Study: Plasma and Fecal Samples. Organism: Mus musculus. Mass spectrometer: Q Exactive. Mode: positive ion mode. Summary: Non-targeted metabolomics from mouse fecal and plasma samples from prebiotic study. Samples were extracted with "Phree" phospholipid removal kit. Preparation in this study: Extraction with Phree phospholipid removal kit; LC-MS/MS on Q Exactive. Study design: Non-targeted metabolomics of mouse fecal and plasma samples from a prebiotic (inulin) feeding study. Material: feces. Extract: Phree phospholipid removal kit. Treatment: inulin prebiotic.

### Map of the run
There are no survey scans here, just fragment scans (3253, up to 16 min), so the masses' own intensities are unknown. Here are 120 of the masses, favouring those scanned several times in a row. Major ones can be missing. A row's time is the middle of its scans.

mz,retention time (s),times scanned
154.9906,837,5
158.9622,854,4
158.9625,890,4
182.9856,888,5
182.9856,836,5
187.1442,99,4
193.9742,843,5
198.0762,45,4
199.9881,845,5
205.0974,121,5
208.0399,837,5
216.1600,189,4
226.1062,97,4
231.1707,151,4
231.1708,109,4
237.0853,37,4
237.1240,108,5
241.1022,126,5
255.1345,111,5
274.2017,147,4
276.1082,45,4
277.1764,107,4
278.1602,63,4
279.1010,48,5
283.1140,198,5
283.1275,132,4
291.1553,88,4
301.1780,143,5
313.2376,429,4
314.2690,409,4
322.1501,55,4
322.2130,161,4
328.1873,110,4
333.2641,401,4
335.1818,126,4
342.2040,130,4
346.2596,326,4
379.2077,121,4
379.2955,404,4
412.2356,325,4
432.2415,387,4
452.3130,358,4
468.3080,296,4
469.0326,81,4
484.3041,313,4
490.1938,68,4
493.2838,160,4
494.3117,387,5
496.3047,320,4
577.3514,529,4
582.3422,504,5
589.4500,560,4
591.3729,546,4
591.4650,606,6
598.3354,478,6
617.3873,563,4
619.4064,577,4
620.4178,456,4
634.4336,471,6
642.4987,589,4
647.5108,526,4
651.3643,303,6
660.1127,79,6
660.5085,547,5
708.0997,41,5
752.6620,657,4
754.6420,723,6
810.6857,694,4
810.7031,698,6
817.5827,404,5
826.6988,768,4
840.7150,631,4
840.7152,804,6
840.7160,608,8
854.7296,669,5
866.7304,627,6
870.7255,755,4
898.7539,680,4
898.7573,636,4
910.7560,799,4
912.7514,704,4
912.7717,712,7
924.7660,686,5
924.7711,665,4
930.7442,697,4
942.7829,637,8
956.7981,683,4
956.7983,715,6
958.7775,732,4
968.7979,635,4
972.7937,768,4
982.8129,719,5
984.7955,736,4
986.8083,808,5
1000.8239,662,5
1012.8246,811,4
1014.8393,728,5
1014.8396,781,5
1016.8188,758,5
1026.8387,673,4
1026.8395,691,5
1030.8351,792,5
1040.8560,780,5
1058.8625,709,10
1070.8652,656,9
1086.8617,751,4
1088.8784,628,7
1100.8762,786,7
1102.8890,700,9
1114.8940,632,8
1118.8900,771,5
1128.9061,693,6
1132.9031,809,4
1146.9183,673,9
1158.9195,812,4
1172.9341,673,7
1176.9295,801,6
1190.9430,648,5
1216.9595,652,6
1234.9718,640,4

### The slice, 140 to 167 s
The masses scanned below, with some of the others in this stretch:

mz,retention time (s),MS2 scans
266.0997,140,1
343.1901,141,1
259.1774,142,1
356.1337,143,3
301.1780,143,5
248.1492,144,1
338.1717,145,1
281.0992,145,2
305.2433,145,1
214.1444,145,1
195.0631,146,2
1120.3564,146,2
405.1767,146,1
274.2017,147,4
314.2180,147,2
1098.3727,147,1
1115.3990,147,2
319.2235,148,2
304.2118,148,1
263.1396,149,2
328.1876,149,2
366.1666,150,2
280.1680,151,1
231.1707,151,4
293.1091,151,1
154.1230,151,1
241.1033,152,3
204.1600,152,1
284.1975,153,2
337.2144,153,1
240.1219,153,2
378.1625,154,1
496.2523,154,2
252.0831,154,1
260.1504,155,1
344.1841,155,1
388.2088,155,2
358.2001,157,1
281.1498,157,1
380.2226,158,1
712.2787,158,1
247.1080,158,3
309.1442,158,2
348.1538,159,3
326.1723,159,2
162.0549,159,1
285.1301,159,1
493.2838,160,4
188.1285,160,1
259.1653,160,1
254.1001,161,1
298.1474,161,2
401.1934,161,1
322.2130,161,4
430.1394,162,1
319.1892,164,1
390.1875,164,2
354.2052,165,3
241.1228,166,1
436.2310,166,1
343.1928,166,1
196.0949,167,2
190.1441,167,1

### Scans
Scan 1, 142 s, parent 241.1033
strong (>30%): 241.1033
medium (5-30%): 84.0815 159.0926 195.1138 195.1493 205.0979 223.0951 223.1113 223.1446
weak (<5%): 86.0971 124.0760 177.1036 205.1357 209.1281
No formula scored well. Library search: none.

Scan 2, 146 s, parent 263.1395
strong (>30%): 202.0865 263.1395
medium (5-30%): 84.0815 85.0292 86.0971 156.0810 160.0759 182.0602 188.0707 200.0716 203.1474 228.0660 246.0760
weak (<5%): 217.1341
C14H19N2O3+; most likely C14H18N2O3 as [M+H]+. No structure assigned.
Peaks:
84.0815 C5H10N+
85.0292 C4H5O2+
86.0971 C5H12N+
156.0810 C11H10N+
160.0759 C10H10NO+
182.0602 C12H8NO+
188.0707 C11H10NO2+ (C3H9NO lost)
200.0716 C12H10NO2+
202.0865 C12H12NO2+ (C2H7NO lost)
217.1341 C13H17N2O+ (CH2O2 lost)
263.1395 C14H19N2O3+ precursor

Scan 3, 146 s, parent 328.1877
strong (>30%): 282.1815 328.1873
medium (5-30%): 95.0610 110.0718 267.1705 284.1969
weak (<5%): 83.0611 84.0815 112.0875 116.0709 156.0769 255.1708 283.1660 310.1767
Level 3: related to the [M+H]+ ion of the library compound, CCCCCCCCC(=O)NC(Cc1c[nH]cn1)C(=O)O, with +O2 (+31.9898 Da). 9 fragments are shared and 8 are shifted. Likely C15H25N3O5, observed as [M+H]+. Likely change: two more oxygens. The scaffold is a hypothesis.
Peaks:
83.0611 C4H7N2+
84.0815 C5H10N+
95.0610 C5H7N2+
110.0718 C5H8N3+
112.0875 C5H10N3+
116.0709 C5H10NO2+
156.0769 C6H10N3O2+
255.1708 C13H23N2O3+ (C2H3NO2 lost)
267.1705 C14H23N2O3+ (CH3NO2 lost)
282.1815 C14H24N3O3+ (CH2O2 lost)
283.1660 C14H23N2O4+ (CH3NO lost)
284.1969 C14H26N3O3+ (CO2 lost)
328.1873 C15H26N3O5+ precursor

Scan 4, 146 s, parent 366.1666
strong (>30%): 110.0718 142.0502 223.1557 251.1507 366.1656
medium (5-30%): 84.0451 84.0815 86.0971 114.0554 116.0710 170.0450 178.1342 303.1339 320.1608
Precursor loses CH2O2 to 320.1608. Low-mass fragments fit 142.0502 C6H8NO3+, 116.0710 C5H10NO2+, 114.0554 C5H8NO2+, 86.0971 C5H12N+, 84.0815 C5H10N+, 84.0451 C4H6NO+. No formula scored well. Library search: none.

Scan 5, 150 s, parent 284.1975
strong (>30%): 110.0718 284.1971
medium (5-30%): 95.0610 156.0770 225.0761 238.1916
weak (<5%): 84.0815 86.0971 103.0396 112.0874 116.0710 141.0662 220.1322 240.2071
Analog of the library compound (CCCCCC(CC)NC(Cc1cnc[nH]1)C(=O)O); mass difference +15.9949, +O. (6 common, 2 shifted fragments) That gives C14H25N3O3 ([M+H]+). Likely change: an extra oxygen (hydroxylated or oxidized form). The link is tentative.
Peaks:
95.0610 C5H7N2+
110.0718 C5H8N3+
112.0874 C5H10N3+
156.0770 C6H10N3O2+
238.1916 C13H24N3O+ (CH2O2 lost)
240.2071 C13H26N3O+ (CO2 lost)
284.1971 C14H26N3O3+ precursor

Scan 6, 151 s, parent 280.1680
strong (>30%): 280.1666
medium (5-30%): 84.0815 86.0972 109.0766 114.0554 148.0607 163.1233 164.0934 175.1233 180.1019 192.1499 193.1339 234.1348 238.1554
Low-mass fragments fit 109.0766 C6H9N2+, 86.0972 C5H12N+, 84.0815 C5H10N+. No formula scored well. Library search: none.

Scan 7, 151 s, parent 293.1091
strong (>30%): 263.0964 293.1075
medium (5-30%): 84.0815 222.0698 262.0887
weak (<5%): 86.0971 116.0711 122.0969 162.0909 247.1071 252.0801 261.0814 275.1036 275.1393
Low-mass fragments fit 122.0969 C8H12N+, 86.0971 C5H12N+, 84.0815 C5H10N+. No formula scored well. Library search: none.

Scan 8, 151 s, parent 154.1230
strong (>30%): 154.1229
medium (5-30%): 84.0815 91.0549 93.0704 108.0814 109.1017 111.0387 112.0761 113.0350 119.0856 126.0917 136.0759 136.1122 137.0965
The ion is C9H16NO+.
Peaks:
84.0815 C5H10N+ (C4H6O lost)
91.0549 C7H7+
93.0704 C7H9+ (C2H7NO lost)
108.0814 C7H10N+ (C2H6O lost)
109.1017 C8H13+ (CH3NO lost)
112.0761 C6H10NO+ (C3H6 lost)
119.0856 C9H11+ (H2O + NH3 lost)
126.0917 C7H12NO+ (C2H4 lost)
136.1122 C9H14N+ (H2O lost)
137.0965 C9H13O+ (NH3 lost)
154.1229 C9H16NO+ precursor
Structure candidates for C9H17NO2 [M+H-H2O]+, most likely first:
gabapentin, NCC1(CC(=O)O)CCCCC1 18%
2-aminonon-5-enoic acid, CCCC=CCCC(N)C(=O)O 3%
something else 79%

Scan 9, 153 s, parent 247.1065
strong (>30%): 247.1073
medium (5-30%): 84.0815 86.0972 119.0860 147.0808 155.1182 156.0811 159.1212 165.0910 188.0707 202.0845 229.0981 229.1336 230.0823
C13H15N2O3+; most likely C13H14N2O3 as [M+H]+. No structure assigned. This scan alone may not settle the call.
Peaks:
84.0815 C5H10N+
119.0860 C9H11+
147.0808 C10H11O+
156.0811 C11H10N+ (C2H5NO3 lost)
165.0910 C10H13O2+ (C3H2N2O lost)
188.0707 C11H10NO2+ (C2H5NO lost)
229.0981 C13H13N2O2+ (H2O lost)
230.0823 C13H12NO3+ (NH3 lost)
247.1073 C13H15N2O3+ precursor
Structure candidates for C13H14N2O3 [M+H]+, most likely first:
O=C(O)C1Cc2c([nH]c3ccccc23)C(CO)N1 31%
2-amino-5-(1H-indol-3-yl)-4-oxopentanoic acid, NC(CC(=O)Cc1c[nH]c2ccccc12)C(=O)O 3%
something else 66%

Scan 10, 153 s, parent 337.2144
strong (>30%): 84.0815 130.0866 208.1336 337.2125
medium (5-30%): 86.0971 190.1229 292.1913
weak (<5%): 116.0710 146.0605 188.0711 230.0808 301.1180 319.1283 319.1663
Best ion formula, uncertain: C18H29N2O4+.
Peaks:
84.0815 C5H10N+
86.0971 C5H12N+
116.0710 C5H10NO2+
130.0866 C6H12NO2+
146.0605 C9H8NO+
190.1229 C12H16NO+
208.1336 C12H18NO2+
292.1913 C17H26NO3+ (CH3NO lost)
337.2125 C18H29N2O4+ precursor

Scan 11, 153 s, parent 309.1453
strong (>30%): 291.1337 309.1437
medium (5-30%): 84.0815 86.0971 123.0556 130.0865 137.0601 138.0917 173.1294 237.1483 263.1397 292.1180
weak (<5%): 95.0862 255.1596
Best ion formula, uncertain: C15H21N2O5+.
Peaks:
84.0815 C5H10N+
86.0971 C5H12N+
95.0862 C7H11+
123.0556 C6H7N2O+
130.0865 C6H12NO2+
137.0601 C8H9O2+
138.0917 C8H12NO+
173.1294 C8H17N2O2+
237.1483 C14H21O3+ (CN2O2 lost)
263.1397 C14H19N2O3+ (CH2O2 lost)
291.1337 C15H19N2O4+ (H2O lost)
292.1180 C15H18NO5+ (NH3 lost)
309.1437 C15H21N2O5+ precursor

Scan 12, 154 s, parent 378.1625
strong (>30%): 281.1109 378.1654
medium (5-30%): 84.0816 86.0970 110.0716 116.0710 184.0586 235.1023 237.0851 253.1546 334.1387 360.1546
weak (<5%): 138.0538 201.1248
Low-mass fragments fit 116.0710 C5H10NO2+, 110.0716 C5H8N3+, 86.0970 C5H12N+, 84.0816 C5H10N+. No formula scored well. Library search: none.

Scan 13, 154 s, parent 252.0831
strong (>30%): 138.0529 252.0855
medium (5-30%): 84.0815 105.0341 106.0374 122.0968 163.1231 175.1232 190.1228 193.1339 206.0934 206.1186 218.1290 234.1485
Low-mass fragments fit 122.0968 C8H12N+, 84.0815 C5H10N+. No formula scored well. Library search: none.

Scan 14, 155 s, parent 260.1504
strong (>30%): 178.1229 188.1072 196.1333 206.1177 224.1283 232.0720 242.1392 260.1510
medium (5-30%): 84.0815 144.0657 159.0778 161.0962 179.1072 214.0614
Best ion formula, uncertain: C12H22NO5+.
Peaks:
84.0815 C5H10N+
144.0657 C6H10NO3+
161.0962 C11H13O+
178.1229 C11H16NO+
179.1072 C11H15O2+
188.1072 C12H14NO+
196.1333 C11H18NO2+ (CH2O2 + H2O lost)
206.1177 C12H16NO2+ (3 H2O lost)
224.1283 C12H18NO3+ (2 H2O lost)
242.1392 C12H20NO4+ (H2O lost)
260.1510 C12H22NO5+ precursor

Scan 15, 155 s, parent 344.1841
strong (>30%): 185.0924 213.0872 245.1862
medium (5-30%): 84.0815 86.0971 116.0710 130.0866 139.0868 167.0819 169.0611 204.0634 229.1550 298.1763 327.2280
C15H26N3O6+; most likely C15H25N3O6 as [M+H]+. No structure assigned.
Peaks:
84.0815 C5H10N+
86.0971 C5H12N+
116.0710 C5H10NO2+
130.0866 C6H12NO2+
139.0868 C7H11N2O+
167.0819 C8H11N2O2+
169.0611 C7H9N2O3+
185.0924 C8H13N2O3+
213.0872 C9H13N2O4+
229.1550 C11H21N2O3+
245.1862 C12H25N2O3+ (C3HNO3 lost)
298.1763 C14H24N3O4+ (CH2O2 lost)

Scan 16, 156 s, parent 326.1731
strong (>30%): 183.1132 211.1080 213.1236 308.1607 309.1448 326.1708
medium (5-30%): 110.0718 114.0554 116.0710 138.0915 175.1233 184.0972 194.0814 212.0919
C15H24N3O5+; most likely C15H23N3O5 as [M+H]+. No structure assigned.
Peaks:
110.0718 C5H8N3+
114.0554 C5H8NO2+
116.0710 C5H10NO2+
138.0915 C8H12NO+
175.1233 C11H15N2+
183.1132 C9H15N2O2+
184.0972 C9H14NO3+
194.0814 C10H12NO3+
211.1080 C10H15N2O3+
212.0919 C10H14NO4+
213.1236 C10H17N2O3+
308.1607 C15H22N3O4+ (H2O lost)
309.1448 C15H21N2O5+ (NH3 lost)
326.1708 C15H24N3O5+ precursor

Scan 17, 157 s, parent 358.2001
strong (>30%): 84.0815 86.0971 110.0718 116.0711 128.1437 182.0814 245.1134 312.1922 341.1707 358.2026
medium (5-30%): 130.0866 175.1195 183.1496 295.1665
Best ion formula, uncertain: C21H28NO4+.
Peaks:
84.0815 C5H10N+
86.0971 C5H12N+
116.0711 C5H10NO2+
128.1437 C8H18N+
130.0866 C6H12NO2+
182.0814 C9H12NO3+
358.2026 C21H28NO4+ precursor

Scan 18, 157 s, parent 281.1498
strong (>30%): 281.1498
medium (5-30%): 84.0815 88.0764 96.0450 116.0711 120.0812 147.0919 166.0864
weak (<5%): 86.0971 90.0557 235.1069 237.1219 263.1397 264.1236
C14H21N2O4+; most likely C14H20N2O4 as [M+H]+. No structure assigned. Likely class: Carboxylic acids and derivatives.
Peaks:
84.0815 C5H10N+
86.0971 C5H12N+
88.0764 C4H10NO+
90.0557 C3H8NO2+
96.0450 C5H6NO+
116.0711 C5H10NO2+
120.0812 C8H10N+
147.0919 C9H11N2+
166.0864 C9H12NO2+
263.1397 C14H19N2O3+ (H2O lost)
264.1236 C14H18NO4+ (NH3 lost)
281.1498 C14H21N2O4+ precursor
Structure candidates for C14H20N2O4 [M+H]+, most likely first:
NCCCC(NC(Cc1ccccc1)C(=O)O)C(=O)O 47%
something else 53%

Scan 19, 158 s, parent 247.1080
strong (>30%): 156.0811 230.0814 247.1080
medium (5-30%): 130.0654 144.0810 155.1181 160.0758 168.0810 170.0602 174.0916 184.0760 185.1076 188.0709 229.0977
C13H15N2O3+; most likely C13H14N2O3 as [M+H]+. No structure assigned.
Peaks:
130.0654 C9H8N+
144.0810 C10H10N+
156.0811 C11H10N+ (C2H5NO3 lost)
160.0758 C10H10NO+ (C3H5NO2 lost)
168.0810 C12H10N+ (CH5NO3 lost)
170.0602 C11H8NO+ (C2H7NO2 lost)
174.0916 C11H12NO+ (C2H3NO2 lost)
184.0760 C12H10NO+ (CH5NO2 lost)
185.1076 C12H13N2+ (CH2O3 lost)
188.0709 C11H10NO2+ (C2H5NO lost)
229.0977 C13H13N2O2+ (H2O lost)
230.0814 C13H12NO3+ (NH3 lost)
247.1080 C13H15N2O3+ precursor
Structure candidates for C13H14N2O3 [M+H]+, most likely first:
O=C(O)C1Cc2c([nH]c3ccccc23)C(CO)N1 43%
2-amino-5-(1H-indol-3-yl)-4-oxopentanoic acid, NC(CC(=O)Cc1c[nH]c2ccccc12)C(=O)O 4%
something else 53%

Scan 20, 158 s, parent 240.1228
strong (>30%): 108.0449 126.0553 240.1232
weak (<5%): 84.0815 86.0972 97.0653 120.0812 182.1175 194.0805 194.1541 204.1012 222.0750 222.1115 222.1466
C12H18NO4+; most likely C12H17NO4 as [M+H]+. No structure assigned.
Peaks:
84.0815 C5H10N+
108.0449 C6H6NO+
126.0553 C6H8NO2+
240.1232 C12H18NO4+ precursor

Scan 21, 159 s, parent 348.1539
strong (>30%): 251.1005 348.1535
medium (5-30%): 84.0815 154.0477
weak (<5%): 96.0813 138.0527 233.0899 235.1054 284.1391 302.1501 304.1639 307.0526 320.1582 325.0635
Appears at about the same time as scan 16, and the two masses fit one molecule, C15H23N3O5, as [M+H]+ there and [M+Na]+ here. That would make the ion C15H23N3NaO5+.
Peaks:
84.0815 C5H10N+
154.0477 C5H9NNaO3+
251.1005 C10H16N2NaO4+ (C5H7NO lost)
348.1535 C15H23N3NaO5+ precursor
Structure candidates for C15H23N3O5 [M+Na]+, most likely first:
O=C(O)C1CCCN1C(=O)C1CCCN1C(=O)C1CC(O)CN1 20%
CC(=O)NC(C)C(=O)N1CCCC1C(=O)N1CCCC1C(=O)O (in silico) 9%
something else 71%

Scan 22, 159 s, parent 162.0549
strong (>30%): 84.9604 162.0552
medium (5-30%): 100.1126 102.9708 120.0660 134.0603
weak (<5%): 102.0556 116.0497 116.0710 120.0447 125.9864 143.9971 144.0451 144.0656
C9H8NO2+; most likely C9H7NO2 as [M+H]+. No structure assigned.

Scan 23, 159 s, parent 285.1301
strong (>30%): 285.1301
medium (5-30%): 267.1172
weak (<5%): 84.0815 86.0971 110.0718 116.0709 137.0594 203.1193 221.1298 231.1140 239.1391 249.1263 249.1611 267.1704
Low-mass fragments fit 116.0709 C5H10NO2+, 84.0815 C5H10N+. No formula scored well. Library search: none.

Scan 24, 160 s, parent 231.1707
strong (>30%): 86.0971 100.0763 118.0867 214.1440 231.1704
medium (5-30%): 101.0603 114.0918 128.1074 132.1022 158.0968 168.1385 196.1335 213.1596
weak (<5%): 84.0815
C11H23N2O3+; most likely C11H22N2O3 as [M+H]+. No structure assigned. Likely class: Carboxylic acids and derivatives.
Peaks:
84.0815 C5H10N+
86.0971 C5H12N+
100.0763 C5H10NO+
101.0603 C5H9O2+
114.0918 C6H12NO+
118.0867 C5H12NO2+
128.1074 C7H14NO+
132.1022 C6H14NO2+ (C5H9NO lost)
168.1385 C10H18NO+ (CH5NO2 lost)
196.1335 C11H18NO2+ (H2O + NH3 lost)
213.1596 C11H21N2O2+ (H2O lost)
214.1440 C11H20NO3+ (NH3 lost)
231.1704 C11H23N2O3+ precursor

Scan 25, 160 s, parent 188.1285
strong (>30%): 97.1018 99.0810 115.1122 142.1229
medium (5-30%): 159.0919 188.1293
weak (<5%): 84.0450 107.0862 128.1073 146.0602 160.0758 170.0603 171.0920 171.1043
[M+H]+ of C9H17NO3; best candidate, uncertain: 2-amino-4-oxononanoic acid, CCCCCC(=O)CC(N)C(=O)O. Likely class: Carboxylic acids and derivatives.
Peaks:
97.1018 C7H13+ (C2H5NO3 lost)
99.0810 C6H11O+ (C3H7NO2 lost)
115.1122 C7H15O+ (C2H3NO2 lost)
142.1229 C8H16NO+ (CH2O2 lost)
188.1293 C9H18NO3+ precursor
Structure candidates for C9H17NO3 [M+H]+, most likely first:
2-amino-4-oxononanoic acid, CCCCCC(=O)CC(N)C(=O)O 63%
something else 37%

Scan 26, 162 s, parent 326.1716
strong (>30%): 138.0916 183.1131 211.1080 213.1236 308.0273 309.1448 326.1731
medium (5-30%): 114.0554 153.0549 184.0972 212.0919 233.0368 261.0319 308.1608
C15H24N3O5+; most likely C15H23N3O5 as [M+H]+. No structure assigned.
Peaks:
114.0554 C5H8NO2+
138.0916 C8H12NO+
153.0549 C8H9O3+
183.1131 C9H15N2O2+
184.0972 C9H14NO3+
211.1080 C10H15N2O3+
212.0919 C10H14NO4+
213.1236 C10H17N2O3+
308.1608 C15H22N3O4+ (H2O lost)
309.1448 C15H21N2O5+ (NH3 lost)
326.1731 C15H24N3O5+ precursor

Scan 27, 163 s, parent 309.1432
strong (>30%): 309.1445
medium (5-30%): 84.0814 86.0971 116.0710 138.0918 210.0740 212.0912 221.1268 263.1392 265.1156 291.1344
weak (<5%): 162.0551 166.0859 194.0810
Precursor loses CH2O2 to 263.1392. Low-mass fragments fit 138.0918 C8H12NO+, 116.0710 C5H10NO2+, 86.0971 C5H12N+, 84.0814 C5H10N+. No formula scored well. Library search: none.

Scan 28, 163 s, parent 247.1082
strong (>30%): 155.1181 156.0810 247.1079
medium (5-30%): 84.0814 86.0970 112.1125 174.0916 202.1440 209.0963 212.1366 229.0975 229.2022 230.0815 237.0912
C13H15N2O3+; most likely C13H14N2O3 as [M+H]+. No structure assigned.
Peaks:
84.0814 C5H10N+
156.0810 C11H10N+ (C2H5NO3 lost)
174.0916 C11H12NO+ (C2H3NO2 lost)
229.0975 C13H13N2O2+ (H2O lost)
230.0815 C13H12NO3+ (NH3 lost)
247.1079 C13H15N2O3+ precursor

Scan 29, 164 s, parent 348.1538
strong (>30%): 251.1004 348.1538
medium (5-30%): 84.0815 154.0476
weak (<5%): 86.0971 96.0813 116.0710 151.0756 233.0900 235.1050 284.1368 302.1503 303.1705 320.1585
Comes out with scan 16, and the two masses fit one molecule, C15H23N3O5, as [M+H]+ there and [M+Na]+ here. The ion is then C15H23N3NaO5+.
Peaks:
84.0815 C5H10N+
154.0476 C5H9NNaO3+
251.1004 C10H16N2NaO4+ (C5H7NO lost)
348.1538 C15H23N3NaO5+ precursor
Structure candidates for C15H23N3O5 [M+Na]+, most likely first:
O=C(O)C1CCCN1C(=O)C1CCCN1C(=O)C1CC(O)CN1 20%
CC(=O)NC(C)C(=O)N1CCCC1C(=O)N1CCCC1C(=O)O (in silico) 9%
something else 71%

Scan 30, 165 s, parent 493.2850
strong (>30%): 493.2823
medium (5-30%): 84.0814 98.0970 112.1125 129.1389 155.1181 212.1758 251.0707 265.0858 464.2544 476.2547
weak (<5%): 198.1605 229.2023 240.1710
Formula candidates: C25H41N4O4S+, score 0.57; C21H41N4O9+, score 0.13. If C25H41N4O4S+: assigned product ions: 265.0858 C17H13O3+, 251.0707 C16H11O3+, 240.1710 C12H22N3O2+, 229.2023 C11H25N4O+, 212.1758 C11H22N3O+, 198.1605 C10H20N3O+, 155.1181 C8H15N2O+, 129.1389 C7H17N2+, 112.1125 C7H14N+, 98.0970 C6H12N+, 84.0814 C5H10N+. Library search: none.

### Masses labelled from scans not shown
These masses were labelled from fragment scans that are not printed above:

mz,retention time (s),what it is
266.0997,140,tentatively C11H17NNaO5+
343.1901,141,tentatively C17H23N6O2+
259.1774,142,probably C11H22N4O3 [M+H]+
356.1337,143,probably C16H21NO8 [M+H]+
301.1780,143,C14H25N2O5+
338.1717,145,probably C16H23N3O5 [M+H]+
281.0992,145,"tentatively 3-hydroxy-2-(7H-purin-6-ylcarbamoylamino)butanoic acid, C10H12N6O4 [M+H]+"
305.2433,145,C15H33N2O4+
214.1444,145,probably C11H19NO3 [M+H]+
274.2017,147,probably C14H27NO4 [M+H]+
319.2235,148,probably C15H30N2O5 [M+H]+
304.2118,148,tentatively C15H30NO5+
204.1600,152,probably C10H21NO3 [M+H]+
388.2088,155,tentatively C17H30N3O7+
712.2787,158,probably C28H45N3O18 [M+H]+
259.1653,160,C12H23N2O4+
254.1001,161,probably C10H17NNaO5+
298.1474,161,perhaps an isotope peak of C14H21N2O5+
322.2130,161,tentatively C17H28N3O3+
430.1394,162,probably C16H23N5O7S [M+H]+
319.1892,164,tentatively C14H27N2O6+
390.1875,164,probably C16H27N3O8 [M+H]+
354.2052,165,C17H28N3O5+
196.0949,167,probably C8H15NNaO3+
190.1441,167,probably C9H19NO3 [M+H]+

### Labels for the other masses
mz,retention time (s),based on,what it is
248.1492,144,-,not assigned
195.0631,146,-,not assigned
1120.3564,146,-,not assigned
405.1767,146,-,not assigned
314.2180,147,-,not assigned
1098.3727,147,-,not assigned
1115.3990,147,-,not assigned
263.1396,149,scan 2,probably C14H18N2O3 [M+H]+
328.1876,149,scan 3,probably C15H25N3O5 [M+H]+
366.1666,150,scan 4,not assigned
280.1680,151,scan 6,not assigned
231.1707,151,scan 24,probably C11H22N2O3 [M+H]+
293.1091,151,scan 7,not assigned
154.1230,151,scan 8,C9H16NO+
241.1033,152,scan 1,not assigned
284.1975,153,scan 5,probably C14H25N3O3 [M+H]+
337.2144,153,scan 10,tentatively C18H29N2O4+
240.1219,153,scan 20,probably C12H17NO4 [M+H]+
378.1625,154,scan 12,not assigned
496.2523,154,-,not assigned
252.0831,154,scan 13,not assigned
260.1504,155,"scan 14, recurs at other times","tentatively C12H22NO5+ (perhaps background, or a peak's tail)"
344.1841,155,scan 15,probably C15H25N3O6 [M+H]+
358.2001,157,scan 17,tentatively C21H28NO4+
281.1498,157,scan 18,probably C14H20N2O4 [M+H]+
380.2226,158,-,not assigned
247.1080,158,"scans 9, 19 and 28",probably C13H14N2O3 [M+H]+
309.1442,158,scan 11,tentatively C15H21N2O5+
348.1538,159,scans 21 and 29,probably C15H23N3O5 [M+Na]+
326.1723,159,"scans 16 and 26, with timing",probably [M+H]+ of the molecule that gives 348.1538 (C15H23N3O5)
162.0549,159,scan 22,probably C9H7NO2 [M+H]+
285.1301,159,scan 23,not assigned
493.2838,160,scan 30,not assigned
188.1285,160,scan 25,"tentatively 2-amino-4-oxononanoic acid, C9H17NO3 [M+H]+"
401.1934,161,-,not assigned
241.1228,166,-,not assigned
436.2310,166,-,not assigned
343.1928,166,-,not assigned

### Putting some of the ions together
- At 159 s, 2 masses probably come from one molecule, C15H23N3O5: 348.1538 [M+Na]+ and 326.1723 [M+H]+.